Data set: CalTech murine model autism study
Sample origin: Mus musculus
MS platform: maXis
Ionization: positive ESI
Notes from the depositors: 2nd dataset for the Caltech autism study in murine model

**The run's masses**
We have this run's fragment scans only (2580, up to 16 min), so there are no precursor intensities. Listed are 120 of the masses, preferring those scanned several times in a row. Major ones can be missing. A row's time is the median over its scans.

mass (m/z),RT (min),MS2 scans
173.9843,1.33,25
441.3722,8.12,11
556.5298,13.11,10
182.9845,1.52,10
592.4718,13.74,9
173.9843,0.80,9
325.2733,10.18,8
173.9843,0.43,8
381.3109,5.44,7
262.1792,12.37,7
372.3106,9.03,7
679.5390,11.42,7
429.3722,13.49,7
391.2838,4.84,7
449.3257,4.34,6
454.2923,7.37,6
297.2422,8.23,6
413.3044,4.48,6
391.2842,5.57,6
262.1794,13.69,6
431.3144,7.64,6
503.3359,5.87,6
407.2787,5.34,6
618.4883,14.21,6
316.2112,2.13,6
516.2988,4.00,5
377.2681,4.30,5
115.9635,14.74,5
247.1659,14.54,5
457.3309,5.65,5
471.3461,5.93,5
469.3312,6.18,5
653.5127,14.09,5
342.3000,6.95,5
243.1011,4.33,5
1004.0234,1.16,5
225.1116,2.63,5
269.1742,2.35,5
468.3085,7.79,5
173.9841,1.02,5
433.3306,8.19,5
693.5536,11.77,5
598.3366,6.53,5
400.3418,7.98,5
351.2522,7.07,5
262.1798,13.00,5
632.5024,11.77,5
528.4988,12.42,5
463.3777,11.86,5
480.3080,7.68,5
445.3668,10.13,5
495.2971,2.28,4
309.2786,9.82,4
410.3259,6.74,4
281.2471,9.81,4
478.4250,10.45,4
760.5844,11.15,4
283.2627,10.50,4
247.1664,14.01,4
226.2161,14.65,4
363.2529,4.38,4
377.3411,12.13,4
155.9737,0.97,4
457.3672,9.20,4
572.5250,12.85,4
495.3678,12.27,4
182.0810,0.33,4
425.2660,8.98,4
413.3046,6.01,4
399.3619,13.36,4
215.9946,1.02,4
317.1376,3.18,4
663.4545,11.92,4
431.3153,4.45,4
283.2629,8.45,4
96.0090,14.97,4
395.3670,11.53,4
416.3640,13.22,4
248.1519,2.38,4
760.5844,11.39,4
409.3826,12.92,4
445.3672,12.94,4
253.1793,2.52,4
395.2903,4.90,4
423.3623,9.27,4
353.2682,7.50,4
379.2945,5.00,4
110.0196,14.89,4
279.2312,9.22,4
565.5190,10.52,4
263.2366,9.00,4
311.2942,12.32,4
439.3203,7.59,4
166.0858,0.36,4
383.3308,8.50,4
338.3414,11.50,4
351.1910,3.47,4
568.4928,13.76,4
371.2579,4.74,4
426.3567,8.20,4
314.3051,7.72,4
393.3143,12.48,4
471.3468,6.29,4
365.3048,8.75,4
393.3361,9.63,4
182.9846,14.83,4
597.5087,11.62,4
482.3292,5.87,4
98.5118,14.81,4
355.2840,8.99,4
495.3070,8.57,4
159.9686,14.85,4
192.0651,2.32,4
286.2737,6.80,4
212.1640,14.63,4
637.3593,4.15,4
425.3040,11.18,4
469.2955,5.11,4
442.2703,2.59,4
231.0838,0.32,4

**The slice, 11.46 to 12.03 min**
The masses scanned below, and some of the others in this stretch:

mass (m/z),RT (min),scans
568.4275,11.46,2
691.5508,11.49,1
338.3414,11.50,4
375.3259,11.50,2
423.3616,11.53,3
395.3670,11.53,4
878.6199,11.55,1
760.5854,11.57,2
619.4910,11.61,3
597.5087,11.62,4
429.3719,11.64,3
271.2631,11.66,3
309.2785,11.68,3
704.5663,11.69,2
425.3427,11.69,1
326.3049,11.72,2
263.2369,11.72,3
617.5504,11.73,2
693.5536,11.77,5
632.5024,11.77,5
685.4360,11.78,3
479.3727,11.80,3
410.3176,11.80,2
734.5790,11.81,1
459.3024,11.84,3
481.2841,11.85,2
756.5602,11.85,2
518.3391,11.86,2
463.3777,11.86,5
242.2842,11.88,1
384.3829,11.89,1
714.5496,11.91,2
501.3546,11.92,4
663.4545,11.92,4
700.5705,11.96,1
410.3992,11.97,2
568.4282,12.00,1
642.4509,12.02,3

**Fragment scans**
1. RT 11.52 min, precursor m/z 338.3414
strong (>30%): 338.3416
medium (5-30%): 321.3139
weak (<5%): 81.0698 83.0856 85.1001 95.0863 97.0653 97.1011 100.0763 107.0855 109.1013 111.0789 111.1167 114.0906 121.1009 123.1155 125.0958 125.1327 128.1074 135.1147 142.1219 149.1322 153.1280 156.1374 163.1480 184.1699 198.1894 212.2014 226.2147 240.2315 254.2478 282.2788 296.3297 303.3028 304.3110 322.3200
The ion is C22H44NO+. Confidence 1.00. Class: Fatty Acyls.
Peak formulas, by exact mass: 81.0698 C6H9+; 83.0856 C6H11+; 85.1001 C6H13+; 97.0653 C6H9O+; 97.1011 C7H13+; 100.0763 C5H10NO+; 107.0855 C8H11+; 109.1013 C8H13+; 111.1167 C8H15+; 114.0906 C6H12NO+; 121.1009 C9H13+; 123.1155 C9H15+; 125.0958 C8H13O+; 125.1327 C9H17+; 128.1074 C7H14NO+; 142.1219 C8H16NO+; 149.1322 C11H17+; 156.1374 C9H18NO+; 163.1480 C12H19+; 184.1699 C11H22NO+; 240.2315 C15H30NO+; 254.2478 C16H32NO+; 282.2788 C18H36NO+; 296.3297 C20H42N+; 303.3028 C22H39+; 321.3139 C22H41O+; 338.3416 C22H44NO+ precursor

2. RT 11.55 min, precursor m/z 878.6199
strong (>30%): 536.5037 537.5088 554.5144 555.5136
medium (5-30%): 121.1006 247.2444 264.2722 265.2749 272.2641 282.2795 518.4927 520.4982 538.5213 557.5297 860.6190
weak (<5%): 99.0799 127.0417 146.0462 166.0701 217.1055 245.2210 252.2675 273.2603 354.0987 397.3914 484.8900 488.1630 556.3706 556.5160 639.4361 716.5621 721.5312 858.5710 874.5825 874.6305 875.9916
A weak lead: Hex2Cer 34:1;O3, C46H87NO14, [M+H]+. Confidence 0.71.
Peak formulas, by exact mass: 121.1006 C9H13+; 252.2675 C17H34N+; 518.4927 C34H64NO2+; 536.5037 C34H66NO3+; 554.5144 C34H68NO4+

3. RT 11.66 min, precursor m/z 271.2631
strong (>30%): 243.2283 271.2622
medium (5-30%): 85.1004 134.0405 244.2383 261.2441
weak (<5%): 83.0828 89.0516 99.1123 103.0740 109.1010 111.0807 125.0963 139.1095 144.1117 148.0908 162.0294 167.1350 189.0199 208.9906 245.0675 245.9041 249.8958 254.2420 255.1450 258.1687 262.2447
Likely formula C17H34O2 ([M+H]+, ion C17H35O2+).

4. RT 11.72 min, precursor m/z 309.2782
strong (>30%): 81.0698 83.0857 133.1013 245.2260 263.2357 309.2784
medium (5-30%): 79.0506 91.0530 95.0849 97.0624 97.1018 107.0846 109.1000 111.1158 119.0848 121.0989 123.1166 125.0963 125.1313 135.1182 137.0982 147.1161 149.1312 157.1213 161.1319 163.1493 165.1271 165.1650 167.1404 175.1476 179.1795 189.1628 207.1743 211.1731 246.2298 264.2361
The ion is C20H37O2+. Confidence 1.00.
Peak formulas, by exact mass: 81.0698 C6H9+; 83.0857 C6H11+; 91.0530 C7H7+; 95.0849 C7H11+; 97.1018 C7H13+; 107.0846 C8H11+; 109.1000 C8H13+; 111.1158 C8H15+; 119.0848 C9H11+; 123.1166 C9H15+; 125.0963 C8H13O+; 125.1313 C9H17+; 133.1013 C10H13+; 147.1161 C11H15+; 149.1312 C11H17+; 157.1213 C9H17O2+; 161.1319 C12H17+; 165.1271 C11H17O+; 179.1795 C13H23+; 207.1743 C14H23O+; 245.2260 C18H29+; 263.2357 C18H31O+; 309.2784 C20H37O2+ precursor

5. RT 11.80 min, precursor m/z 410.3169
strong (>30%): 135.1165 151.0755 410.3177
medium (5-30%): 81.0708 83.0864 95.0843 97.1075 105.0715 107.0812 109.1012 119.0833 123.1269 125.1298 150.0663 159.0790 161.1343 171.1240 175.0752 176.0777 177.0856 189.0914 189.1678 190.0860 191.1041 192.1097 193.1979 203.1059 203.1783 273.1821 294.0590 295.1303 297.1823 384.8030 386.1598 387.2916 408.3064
Small ions: 151.0755 C9H11O2+, 135.1165 C10H15+, 109.1012 C8H13+, 107.0812 C3H11N2O2+. No formula scored well. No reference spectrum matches.

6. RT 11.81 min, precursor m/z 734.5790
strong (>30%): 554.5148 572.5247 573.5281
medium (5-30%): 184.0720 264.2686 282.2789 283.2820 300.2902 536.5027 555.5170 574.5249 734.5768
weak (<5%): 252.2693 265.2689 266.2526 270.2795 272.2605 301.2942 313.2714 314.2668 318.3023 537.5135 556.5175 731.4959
Likely formula C40H79NO10 ([M+H]+, ion C40H80NO10+). Confidence 0.99. Class: Sphingolipids.
Peak formulas, by exact mass: 264.2686 C18H34N+; 282.2789 C18H36NO+; 536.5027 C34H66NO3+; 572.5247 C34H70NO5+; 734.5768 C40H80NO10+ precursor

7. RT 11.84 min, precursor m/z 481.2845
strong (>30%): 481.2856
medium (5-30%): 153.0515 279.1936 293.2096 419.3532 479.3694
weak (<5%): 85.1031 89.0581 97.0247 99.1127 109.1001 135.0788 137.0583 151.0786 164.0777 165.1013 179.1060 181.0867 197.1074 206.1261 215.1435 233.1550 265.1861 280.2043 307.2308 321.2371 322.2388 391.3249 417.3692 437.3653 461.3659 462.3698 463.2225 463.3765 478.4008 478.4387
Ion formula probably C28H43NaO3P+. This ion alone may not settle the call.

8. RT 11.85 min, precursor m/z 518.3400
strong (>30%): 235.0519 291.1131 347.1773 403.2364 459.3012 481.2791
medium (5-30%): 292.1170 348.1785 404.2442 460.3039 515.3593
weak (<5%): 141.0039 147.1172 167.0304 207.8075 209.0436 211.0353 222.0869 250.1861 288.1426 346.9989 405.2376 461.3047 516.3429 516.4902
Likely formula C30H45O4P ([M+NH4]+, ion C30H49NO4P+). Confidence 0.73.
Peak formulas, by exact mass: 235.0519 C12H12O3P+; 291.1131 C16H20O3P+; 347.1773 C20H28O3P+; 459.3012 C28H44O3P+
Chance of each structure for C30H45O4P [M+NH4]+: 0.19 CC(=O)OP(Oc1ccc(C(C)(C)C)cc1C(C)(C)C)Oc1ccc(C(C)(C)C)cc1C(C)(C)C (in silico); 0.81 something else

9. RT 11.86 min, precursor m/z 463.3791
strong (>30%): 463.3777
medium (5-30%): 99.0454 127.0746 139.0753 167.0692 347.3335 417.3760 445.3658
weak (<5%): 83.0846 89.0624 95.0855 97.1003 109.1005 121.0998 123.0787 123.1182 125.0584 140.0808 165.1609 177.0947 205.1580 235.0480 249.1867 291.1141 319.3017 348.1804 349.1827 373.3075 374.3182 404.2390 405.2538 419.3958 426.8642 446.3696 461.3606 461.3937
Likely formula C29H50O4 ([M+H]+, ion C29H51O4+). This scan alone may not settle the call. Confidence 0.73.
Peak formulas, by exact mass: 83.0846 C6H11+; 95.0855 C7H11+; 97.1003 C7H13+; 109.1005 C8H13+; 121.0998 C9H13+; 125.0584 C7H9O2+; 127.0746 C7H11O2+; 139.0753 C8H11O2+; 167.0692 C9H11O3+; 205.1580 C14H21O+; 374.3182 C25H42O2+•; 445.3658 C29H49O3+; 463.3777 C29H51O4+ precursor
Chance of each structure for C29H50O4 [M+H]+: 0.25 Alpha-Tocospiro A, CC(=O)C1(O)C(C)=C(C)C(=O)C12CCC(C)(CCCC(C)CCCC(C)CCCC(C)C)O2; 0.05 CC(=O)C12OC(C)(CCCC(C)CCCC(C)CCCC(C)C)CCC1(O)C(=O)C(C)=C2C; 0.03 CC1=C2CCC(C)(CCCC(C)CCCC(C)CCCC(C)C)OC23OC3(C)C(C)(O)C1=O; 0.67 something else

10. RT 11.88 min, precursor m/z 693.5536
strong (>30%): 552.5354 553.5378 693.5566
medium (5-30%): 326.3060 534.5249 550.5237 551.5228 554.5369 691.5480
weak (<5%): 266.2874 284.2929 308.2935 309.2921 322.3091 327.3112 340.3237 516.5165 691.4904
Probably PE-Cer 35:0;O3, C37H77N2O7P, as [M+H]+. Confidence 0.90.
Peak formulas, by exact mass: 308.2935 C20H38NO+; 534.5249 C35H68NO2+; 552.5354 C35H70NO3+; 693.5566 C37H78N2O7P+ precursor

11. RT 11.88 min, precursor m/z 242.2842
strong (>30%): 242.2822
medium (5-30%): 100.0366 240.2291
Ion formula probably C16H36N+. This scan alone may not settle the call.

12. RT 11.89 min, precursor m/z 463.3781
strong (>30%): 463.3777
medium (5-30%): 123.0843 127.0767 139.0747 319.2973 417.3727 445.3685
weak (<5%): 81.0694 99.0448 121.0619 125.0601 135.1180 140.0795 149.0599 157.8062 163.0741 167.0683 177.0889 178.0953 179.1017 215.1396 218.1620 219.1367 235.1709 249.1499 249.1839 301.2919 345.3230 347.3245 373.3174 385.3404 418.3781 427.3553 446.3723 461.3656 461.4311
The ion is C29H51O4+. This scan alone may not settle the call.

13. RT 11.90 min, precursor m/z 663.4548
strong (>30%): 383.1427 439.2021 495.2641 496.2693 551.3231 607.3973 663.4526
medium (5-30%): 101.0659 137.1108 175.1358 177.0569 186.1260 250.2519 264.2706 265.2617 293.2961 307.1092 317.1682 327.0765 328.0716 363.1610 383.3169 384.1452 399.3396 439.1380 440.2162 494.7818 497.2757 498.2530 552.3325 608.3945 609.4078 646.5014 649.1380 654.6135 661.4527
Ion formula probably C42H64O4P+.

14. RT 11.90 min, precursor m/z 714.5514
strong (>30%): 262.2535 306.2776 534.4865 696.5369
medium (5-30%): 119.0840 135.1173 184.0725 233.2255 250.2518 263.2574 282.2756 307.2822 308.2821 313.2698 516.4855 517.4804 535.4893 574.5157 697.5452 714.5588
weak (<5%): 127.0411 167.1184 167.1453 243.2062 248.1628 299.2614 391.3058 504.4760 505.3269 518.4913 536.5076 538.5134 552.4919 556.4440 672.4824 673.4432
A weak lead: HexCer 34:2;O3, C40H75NO9, [M+H]+. This scan alone may not settle the call. Confidence 0.64.
Peak formulas, by exact mass: 135.1173 C10H15+; 233.2255 C17H29+; 248.1628 C15H22NO2+; 250.2518 C17H32N+; 306.2776 C20H36NO+; 517.4804 C31H65O5+; 534.4865 C34H64NO3+; 696.5369 C40H74NO8+; 697.5452 C40H75NO8+•

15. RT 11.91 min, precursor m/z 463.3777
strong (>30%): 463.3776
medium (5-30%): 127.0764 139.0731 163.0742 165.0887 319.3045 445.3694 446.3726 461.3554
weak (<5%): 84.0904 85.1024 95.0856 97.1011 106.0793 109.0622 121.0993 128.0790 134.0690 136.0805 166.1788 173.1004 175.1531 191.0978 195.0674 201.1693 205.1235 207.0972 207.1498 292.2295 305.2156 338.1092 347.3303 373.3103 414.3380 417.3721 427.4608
Ion formula probably C29H51O4+.

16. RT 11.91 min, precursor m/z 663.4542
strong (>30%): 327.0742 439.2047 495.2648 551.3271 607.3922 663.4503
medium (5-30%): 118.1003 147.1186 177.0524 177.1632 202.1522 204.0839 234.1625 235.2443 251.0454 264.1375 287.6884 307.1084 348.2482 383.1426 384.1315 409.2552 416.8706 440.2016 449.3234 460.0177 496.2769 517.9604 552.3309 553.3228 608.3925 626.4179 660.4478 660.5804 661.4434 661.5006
Tentatively Tris(2,4-di-tert-butylphenyl)phosphate, CC(C)(C)c1ccc(OP(=O)(Oc2ccc(C(C)(C)C)cc2C(C)(C)C)Oc2ccc(C(C)(C)C)cc2C(C)(C)C)c(C(C)(C)C)c1 (C42H63O4P, [M+H]+).

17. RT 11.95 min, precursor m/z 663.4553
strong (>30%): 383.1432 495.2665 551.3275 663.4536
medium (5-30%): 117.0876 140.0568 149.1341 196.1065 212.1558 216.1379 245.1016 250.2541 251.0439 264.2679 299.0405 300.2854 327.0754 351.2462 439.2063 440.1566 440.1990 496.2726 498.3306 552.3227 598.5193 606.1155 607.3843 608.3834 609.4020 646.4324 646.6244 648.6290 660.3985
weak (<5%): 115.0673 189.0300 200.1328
The ion is C42H64O4P+. This scan alone may not settle the call.

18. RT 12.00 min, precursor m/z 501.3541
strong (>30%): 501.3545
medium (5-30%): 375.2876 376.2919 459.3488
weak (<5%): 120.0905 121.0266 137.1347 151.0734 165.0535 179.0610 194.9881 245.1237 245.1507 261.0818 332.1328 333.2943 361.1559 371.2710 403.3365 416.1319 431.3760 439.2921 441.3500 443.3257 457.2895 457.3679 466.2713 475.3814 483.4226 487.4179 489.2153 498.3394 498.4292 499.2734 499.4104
Ion formula probably C29H50NaO5+. This ion alone may not settle the call.

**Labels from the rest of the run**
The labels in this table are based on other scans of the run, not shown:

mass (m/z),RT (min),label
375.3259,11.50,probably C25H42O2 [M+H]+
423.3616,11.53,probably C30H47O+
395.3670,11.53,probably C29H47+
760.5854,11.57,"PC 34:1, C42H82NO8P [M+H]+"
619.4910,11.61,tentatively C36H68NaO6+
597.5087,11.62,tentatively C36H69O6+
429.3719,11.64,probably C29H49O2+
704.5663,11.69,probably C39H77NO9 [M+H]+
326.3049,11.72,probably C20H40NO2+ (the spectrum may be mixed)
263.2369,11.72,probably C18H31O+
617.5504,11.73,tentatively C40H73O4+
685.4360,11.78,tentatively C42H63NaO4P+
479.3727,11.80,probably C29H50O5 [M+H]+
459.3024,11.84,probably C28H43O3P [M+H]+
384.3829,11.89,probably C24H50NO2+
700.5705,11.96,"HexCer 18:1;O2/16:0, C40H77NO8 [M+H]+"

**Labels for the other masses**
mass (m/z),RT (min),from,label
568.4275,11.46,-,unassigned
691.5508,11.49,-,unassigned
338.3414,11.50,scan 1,C22H44NO+
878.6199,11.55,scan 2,"tentatively Hex2Cer 34:1;O3, C46H87NO14 [M+H]+"
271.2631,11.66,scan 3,probably C17H34O2 [M+H]+
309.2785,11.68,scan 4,C20H37O2+
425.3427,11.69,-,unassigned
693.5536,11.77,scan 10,"likely PE-Cer 35:0;O3, C37H77N2O7P [M+H]+"
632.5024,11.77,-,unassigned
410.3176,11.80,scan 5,unassigned
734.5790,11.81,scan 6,probably C40H79NO10 [M+H]+
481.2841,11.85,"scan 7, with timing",probably [M+Na]+ of the molecule that gives 459.3024 (C28H43O3P)
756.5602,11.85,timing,probably [M+Na]+ of the molecule that gives 734.5790 (C40H79NO10)
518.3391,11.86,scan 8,probably C30H45O4P [M+NH4]+
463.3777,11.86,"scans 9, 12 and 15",probably C29H50O4 [M+H]+
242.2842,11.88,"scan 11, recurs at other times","tentatively C16H36N+ (perhaps background, or a peak's tail)"
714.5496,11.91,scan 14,"tentatively HexCer 34:2;O3, C40H75NO9 [M+H]+"
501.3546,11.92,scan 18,tentatively C29H50NaO5+
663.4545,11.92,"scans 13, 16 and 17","tentatively Tris(2,4-di-tert-butylphenyl)phosphate, C42H63O4P [M+H]+, usually a lab contaminant"
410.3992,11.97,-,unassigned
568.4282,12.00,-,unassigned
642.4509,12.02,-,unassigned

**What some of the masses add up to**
- At 11.81 min, 2 masses probably come from one molecule, C40H79NO10: 734.5790 [M+H]+ and 756.5602 [M+Na]+.
- At 11.84 min, 2 masses probably come from one molecule, C28H43O3P: 459.3024 [M+H]+ and 481.2841 [M+Na]+.